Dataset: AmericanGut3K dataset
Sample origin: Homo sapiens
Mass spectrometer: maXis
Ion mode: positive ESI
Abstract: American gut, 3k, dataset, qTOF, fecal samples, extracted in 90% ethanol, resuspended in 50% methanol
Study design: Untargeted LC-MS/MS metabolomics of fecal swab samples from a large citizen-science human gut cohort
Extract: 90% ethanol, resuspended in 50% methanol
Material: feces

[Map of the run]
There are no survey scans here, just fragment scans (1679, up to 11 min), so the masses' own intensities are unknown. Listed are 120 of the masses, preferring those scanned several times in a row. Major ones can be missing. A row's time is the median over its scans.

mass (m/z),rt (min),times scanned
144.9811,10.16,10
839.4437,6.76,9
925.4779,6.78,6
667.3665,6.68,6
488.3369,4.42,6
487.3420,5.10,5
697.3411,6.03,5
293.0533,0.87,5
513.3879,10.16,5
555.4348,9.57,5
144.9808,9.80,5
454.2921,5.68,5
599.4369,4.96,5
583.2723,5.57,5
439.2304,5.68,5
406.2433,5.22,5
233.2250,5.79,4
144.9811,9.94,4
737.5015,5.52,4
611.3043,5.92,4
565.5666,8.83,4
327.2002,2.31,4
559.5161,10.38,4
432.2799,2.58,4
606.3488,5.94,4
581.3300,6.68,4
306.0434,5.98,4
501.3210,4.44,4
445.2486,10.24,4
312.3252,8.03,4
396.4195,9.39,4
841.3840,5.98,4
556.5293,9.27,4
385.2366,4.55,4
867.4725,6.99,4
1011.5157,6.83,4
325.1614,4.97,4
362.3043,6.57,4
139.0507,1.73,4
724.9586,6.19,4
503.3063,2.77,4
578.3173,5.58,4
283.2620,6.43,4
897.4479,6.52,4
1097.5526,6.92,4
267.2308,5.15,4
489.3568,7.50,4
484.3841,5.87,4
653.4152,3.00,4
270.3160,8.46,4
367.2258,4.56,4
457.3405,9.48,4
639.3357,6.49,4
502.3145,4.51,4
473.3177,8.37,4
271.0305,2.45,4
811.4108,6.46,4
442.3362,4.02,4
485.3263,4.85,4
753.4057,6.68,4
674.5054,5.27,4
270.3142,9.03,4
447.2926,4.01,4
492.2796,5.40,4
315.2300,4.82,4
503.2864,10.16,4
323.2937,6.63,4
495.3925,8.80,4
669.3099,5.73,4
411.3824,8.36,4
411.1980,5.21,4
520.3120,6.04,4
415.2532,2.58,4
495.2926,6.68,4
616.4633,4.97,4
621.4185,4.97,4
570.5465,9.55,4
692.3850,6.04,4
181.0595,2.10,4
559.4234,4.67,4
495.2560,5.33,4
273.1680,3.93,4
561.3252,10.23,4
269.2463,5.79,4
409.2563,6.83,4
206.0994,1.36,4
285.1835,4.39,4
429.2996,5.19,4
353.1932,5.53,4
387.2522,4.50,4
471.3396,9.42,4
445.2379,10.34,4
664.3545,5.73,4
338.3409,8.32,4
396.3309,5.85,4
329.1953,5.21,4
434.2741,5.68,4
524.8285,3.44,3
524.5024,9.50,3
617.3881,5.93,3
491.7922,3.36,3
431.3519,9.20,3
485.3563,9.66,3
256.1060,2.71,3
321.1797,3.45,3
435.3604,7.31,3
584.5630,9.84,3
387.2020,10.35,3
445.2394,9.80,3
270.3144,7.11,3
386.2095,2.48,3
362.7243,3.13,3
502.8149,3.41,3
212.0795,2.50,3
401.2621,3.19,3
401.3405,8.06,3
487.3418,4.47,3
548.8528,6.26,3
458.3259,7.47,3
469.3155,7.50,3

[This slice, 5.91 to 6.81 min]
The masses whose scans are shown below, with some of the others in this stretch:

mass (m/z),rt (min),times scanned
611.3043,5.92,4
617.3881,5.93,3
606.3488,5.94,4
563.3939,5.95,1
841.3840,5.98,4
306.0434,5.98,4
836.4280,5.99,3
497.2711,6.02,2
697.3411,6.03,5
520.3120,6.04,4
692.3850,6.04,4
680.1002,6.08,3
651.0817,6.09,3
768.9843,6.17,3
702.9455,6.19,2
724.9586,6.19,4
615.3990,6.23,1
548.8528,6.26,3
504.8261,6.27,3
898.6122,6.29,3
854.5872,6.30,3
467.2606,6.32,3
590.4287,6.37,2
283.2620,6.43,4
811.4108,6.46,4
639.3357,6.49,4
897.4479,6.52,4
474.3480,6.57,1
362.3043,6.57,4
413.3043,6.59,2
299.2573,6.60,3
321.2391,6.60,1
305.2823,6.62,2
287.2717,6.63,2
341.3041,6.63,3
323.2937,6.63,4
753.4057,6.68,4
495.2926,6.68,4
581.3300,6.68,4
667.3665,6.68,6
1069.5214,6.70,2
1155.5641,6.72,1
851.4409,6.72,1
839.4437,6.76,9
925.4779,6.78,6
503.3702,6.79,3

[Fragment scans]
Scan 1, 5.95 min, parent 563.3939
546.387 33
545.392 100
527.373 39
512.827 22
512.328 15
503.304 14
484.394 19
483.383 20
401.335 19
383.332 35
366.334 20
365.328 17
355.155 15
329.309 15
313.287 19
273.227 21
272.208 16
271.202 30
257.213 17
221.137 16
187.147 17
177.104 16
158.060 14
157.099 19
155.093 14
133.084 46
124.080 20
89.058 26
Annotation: Best ion formula, uncertain: C33H55O7+. Some main peaks are unassigned, so the spectrum may be mixed.

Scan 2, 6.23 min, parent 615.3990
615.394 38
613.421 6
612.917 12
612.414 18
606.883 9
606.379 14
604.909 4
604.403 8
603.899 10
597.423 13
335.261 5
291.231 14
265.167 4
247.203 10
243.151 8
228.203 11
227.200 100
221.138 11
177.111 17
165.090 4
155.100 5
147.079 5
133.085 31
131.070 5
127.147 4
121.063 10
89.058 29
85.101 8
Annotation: Best ion formula, uncertain: C29H59O13+. Estimated probability 0.53.
Annotated peaks:
- 615.394: precursor
- 291.231: C19H31O2+
- 227.200: C14H27O2+
- 221.138: C10H21O5+
- 165.090: C10H13O2+
- 147.079: C10H11O+
- 133.085: C6H13O3+
- 131.070: C6H11O3+
- 85.101: C6H13+

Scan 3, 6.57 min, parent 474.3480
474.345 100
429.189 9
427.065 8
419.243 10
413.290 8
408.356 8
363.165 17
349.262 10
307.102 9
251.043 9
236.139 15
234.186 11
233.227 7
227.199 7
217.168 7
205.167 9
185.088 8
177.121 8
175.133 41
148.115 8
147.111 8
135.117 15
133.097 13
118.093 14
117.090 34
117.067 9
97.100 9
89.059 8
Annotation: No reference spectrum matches. Formula: undetermined. Fragments with one fitting formula: 135.117 C10H15+, 133.097 C5H13N2O2+, 97.100 C7H13+, 89.059 C4H9O2+. Commonly read as 89.059 (polyethylene glycol unit), though other structures fit.

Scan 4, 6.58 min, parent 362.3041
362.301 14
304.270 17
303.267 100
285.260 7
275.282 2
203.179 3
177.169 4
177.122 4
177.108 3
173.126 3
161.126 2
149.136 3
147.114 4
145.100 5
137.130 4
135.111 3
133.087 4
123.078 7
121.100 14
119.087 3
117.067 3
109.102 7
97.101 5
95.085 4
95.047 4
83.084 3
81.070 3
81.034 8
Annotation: Best ion formula, uncertain: C23H40NO2+. A better scan would help confirm this. Estimated probability 0.80.
Annotated peaks:
- 362.301: precursor
- 303.267: C21H35O+ (C2H5NO lost)
- 121.100: C9H13+
- 109.102: C8H13+
- 97.101: C7H13+
- 81.034: C5H5O+

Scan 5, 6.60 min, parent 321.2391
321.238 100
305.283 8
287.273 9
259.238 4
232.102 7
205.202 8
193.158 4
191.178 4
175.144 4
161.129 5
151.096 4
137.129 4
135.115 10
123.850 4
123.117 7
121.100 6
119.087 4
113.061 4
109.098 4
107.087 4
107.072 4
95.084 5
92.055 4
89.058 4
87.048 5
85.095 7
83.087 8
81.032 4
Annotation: Best ion formula, uncertain: C18H34NaO3+. A better scan would help confirm this.

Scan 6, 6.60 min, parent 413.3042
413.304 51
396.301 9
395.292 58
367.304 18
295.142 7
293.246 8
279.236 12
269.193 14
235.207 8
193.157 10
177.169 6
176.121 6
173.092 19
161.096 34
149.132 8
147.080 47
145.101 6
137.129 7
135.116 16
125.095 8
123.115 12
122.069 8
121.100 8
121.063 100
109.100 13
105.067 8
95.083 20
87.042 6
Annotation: The ion is C27H41O3+. A better scan would help confirm this.

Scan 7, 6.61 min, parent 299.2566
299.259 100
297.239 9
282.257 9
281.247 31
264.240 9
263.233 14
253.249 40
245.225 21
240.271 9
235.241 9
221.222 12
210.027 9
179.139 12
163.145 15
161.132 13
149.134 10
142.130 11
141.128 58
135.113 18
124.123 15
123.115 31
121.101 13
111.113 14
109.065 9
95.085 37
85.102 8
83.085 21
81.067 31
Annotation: Best ion formula, uncertain: C18H35O3+.

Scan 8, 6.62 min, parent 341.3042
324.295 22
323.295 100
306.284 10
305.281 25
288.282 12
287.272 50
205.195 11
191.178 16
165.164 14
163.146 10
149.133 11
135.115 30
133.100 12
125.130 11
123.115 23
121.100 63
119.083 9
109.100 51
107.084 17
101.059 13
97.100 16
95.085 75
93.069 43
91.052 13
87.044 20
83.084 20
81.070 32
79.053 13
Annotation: C21H41O3+; most likely C21H40O3 as [M+H]+. No structure assigned. Estimated probability 0.97.
Ranked candidates for C21H40O3 [M+H]+:
- henicosa-12,15-diene-1,2,4-triol, CCCCCC=CCC=CCCCCCCCC(O)CC(O)CO (27%)
- henicosa-12,15-diene-1,2,3-triol, CCCCCC=CCC=CCCCCCCCCC(O)C(O)CO (5%)
- other (68%)
Annotated peaks:
- 323.295: C21H39O2+ (H2O lost)
- 305.281: C21H37O+ (2 H2O lost)
- 288.282: C21H36+•
- 287.272: C21H35+ (3 H2O lost)
- 165.164: C12H21+ (C9H20O3 lost)
- 133.100: C10H13+
- 121.100: C9H13+
- 109.100: C8H13+
- 107.084: C8H11+
- 101.059: C5H9O2+
- 95.085: C7H11+
- 93.069: C7H9+
- 87.044: C4H7O2+
- 81.070: C6H9+
- 79.053: C6H7+

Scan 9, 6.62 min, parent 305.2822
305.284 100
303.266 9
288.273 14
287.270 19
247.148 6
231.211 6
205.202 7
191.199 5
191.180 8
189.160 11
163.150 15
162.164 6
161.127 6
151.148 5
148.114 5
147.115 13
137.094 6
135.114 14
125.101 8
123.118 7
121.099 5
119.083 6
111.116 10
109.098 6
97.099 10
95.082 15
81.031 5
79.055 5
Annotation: Comes out with scan 8, and together they fit one molecule, C21H40O3, as [M+H]+ there and [M+H-2H2O]+ here. That would make the ion C21H37O+.

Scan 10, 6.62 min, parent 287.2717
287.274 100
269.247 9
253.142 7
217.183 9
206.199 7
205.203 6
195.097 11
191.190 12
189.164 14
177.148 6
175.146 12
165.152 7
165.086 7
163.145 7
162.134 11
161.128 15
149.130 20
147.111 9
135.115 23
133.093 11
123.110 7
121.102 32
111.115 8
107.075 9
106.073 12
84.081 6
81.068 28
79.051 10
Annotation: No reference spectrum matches. Formula: undetermined. Fragments with one fitting formula: 84.081 C5H10N+. Commonly read as 84.081 (lysine or pipecolate immonium), though other structures fit.

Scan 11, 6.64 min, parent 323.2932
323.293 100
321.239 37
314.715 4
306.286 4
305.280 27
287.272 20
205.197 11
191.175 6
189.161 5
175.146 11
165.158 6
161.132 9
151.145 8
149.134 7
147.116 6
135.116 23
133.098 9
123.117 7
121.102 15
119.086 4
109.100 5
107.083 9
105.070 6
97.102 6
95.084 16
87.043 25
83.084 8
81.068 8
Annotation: Comes out with scan 8, and together they fit one molecule, C21H40O3, as [M+H]+ there and [M+H-H2O]+ here. So this ion is probably C21H39O2+.

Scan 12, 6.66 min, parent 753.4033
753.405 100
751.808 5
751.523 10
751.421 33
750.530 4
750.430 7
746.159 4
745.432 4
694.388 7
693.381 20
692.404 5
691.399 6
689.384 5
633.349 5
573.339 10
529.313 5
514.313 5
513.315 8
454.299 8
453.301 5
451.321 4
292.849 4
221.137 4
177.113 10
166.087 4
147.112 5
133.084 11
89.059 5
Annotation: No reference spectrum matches. Formula: undetermined. Mass differences fit C2H4O2 to 693.381, CH2O2 + H2O to 689.384, C6H12O6 to 573.339. Fragments with one fitting formula: 147.112 C6H15N2O2+, 89.059 C4H9O2+.

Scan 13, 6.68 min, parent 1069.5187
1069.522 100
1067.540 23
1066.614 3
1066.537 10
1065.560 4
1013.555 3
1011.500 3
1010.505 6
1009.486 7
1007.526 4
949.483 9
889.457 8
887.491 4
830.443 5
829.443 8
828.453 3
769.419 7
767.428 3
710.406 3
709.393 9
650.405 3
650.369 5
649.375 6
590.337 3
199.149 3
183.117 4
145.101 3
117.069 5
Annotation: Best ion formula, uncertain: C51H82NaO22+. Estimated probability 0.78. Likely class: Steroids and steroid derivatives.
Annotated peaks:
- 1069.522: precursor
- 949.483: C49H73O18+
- 650.405: C36H58O10+•
- 199.149: C15H19+
- 183.117: C14H15+
- 145.101: C11H13+
- 117.069: C9H9+

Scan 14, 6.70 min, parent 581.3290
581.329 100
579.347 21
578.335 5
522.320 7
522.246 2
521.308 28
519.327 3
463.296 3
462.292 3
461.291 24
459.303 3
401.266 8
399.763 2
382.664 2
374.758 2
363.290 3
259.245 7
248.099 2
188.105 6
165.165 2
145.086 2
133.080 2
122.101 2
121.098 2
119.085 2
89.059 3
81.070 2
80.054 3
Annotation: Best ion formula, uncertain: C29H50NaO10+. Estimated probability 0.57.
Annotated peaks:
- 581.329: precursor
- 522.320: C29H46O8+•
- 521.308: C27H46NaO8+ (C2H4O2 lost)
- 519.327: C28H48NaO7+ (CH2O3 lost)
- 461.291: C27H41O6+
- 401.266: C23H38NaO4+ (C6H12O6 lost)
- 363.290: C23H39O3+
- 145.086: C7H13O3+
- 119.085: C9H11+
- 89.059: C4H9O2+
- 81.070: C6H9+

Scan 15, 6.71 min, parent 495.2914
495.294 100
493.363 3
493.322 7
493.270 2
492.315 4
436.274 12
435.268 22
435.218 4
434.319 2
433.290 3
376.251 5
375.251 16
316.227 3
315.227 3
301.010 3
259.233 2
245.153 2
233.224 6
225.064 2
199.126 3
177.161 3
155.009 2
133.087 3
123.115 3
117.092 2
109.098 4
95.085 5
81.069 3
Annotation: Best ion formula, uncertain: C25H44NaO8+. A better scan would help confirm this.

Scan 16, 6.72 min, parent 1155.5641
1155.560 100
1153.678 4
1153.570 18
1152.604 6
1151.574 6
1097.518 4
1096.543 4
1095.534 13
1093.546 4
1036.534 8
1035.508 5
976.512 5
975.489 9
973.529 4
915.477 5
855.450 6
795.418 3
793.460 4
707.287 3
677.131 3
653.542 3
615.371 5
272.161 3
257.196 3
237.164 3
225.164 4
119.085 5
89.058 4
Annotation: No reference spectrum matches. Formula: undetermined. Fragments with one fitting formula: 119.085 C9H11+.

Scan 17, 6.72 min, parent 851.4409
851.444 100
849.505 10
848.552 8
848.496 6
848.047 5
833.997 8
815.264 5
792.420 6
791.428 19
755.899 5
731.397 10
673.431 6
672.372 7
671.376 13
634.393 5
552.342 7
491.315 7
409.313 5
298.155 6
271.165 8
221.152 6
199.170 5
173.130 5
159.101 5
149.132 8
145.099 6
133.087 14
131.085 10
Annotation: Best ion formula, uncertain: C42H68NaO16+. Estimated probability 0.57.
Annotated peaks:
- 851.444: precursor
- 792.420: C40H65NaO14+•
- 672.372: C34H56O13+•
- 671.376: C36H56NaO10+ (C6H12O6 lost)
- 634.393: C32H58O12+•
- 552.342: C32H49NaO6+•
- 491.315: C23H48NaO9+
- 409.313: C21H45O7+
- 271.165: C16H24NaO2+
- 221.152: C12H22NaO2+
- 199.170: C12H23O2+
- 159.101: C8H15O3+
- 149.132: C11H17+
- 131.085: C10H11+

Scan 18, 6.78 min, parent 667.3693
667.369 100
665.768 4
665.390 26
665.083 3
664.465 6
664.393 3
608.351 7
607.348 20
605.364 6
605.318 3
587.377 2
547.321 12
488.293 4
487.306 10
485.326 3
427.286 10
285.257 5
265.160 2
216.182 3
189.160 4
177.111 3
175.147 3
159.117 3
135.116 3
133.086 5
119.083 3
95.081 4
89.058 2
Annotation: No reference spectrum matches. Formula: undetermined. Mass differences fit C2H4O2 to 607.348, C6H12O6 to 487.306. Fragments with one fitting formula: 159.117 C12H15+, 135.116 C10H15+, 133.086 C6H13O3+. Commonly read as 133.086 (polyethylene glycol unit), though other structures fit.

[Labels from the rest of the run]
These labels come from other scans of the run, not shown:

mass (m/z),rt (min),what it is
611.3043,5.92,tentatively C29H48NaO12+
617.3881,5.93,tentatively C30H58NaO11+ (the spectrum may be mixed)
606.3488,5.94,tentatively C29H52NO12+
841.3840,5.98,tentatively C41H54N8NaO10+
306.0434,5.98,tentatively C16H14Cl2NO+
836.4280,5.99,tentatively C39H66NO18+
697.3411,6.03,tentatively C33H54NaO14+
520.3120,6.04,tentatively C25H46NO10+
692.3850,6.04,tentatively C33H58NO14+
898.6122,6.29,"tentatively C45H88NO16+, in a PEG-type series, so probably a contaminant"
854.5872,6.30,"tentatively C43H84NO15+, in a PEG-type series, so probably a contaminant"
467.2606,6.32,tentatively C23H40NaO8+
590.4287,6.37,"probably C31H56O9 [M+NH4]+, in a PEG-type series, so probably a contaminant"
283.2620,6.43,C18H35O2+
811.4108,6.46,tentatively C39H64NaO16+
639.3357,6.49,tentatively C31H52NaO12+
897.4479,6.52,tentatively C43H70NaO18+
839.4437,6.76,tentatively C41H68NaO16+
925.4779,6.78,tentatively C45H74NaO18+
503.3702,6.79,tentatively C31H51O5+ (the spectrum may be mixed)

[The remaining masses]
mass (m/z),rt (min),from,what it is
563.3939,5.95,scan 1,tentatively C33H55O7+ (the spectrum may be mixed)
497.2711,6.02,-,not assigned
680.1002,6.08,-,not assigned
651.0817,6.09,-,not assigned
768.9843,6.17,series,"likely an ethoxylated polymer, one of a series with steps of C2H4O"
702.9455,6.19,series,"likely an ethoxylated polymer, one of a series with steps of C2H4O"
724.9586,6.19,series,"likely an ethoxylated polymer, one of a series with steps of C2H4O"
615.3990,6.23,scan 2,tentatively C29H59O13+
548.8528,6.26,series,"likely an ethoxylated polymer, one of a series with steps of C2H4O"
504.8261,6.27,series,"likely an ethoxylated polymer, one of a series with steps of C2H4O"
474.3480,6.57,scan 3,not assigned
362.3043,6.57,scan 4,tentatively C23H40NO2+
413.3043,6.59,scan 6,probably C27H41O3+
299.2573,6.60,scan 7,tentatively C18H35O3+
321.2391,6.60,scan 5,tentatively C18H34NaO3+
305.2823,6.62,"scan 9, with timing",probably [M+H-2H2O]+ of the molecule that gives 341.3041 (C21H40O3)
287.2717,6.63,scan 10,not assigned
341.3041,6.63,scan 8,probably C21H40O3 [M+H]+
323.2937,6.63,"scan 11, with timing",probably [M+H-H2O]+ of the molecule that gives 341.3041 (C21H40O3)
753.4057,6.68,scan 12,not assigned
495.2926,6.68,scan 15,tentatively C25H44NaO8+
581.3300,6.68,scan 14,tentatively C29H50NaO10+
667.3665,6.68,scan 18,not assigned
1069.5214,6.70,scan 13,tentatively C51H82NaO22+
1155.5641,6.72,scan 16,not assigned
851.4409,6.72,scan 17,tentatively C42H68NaO16+

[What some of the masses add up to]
- At 6.63 min, 3 masses probably come from one molecule, C21H40O3: 341.3041 [M+H]+, 323.2937 [M+H-H2O]+ and 305.2823 [M+H-2H2O]+.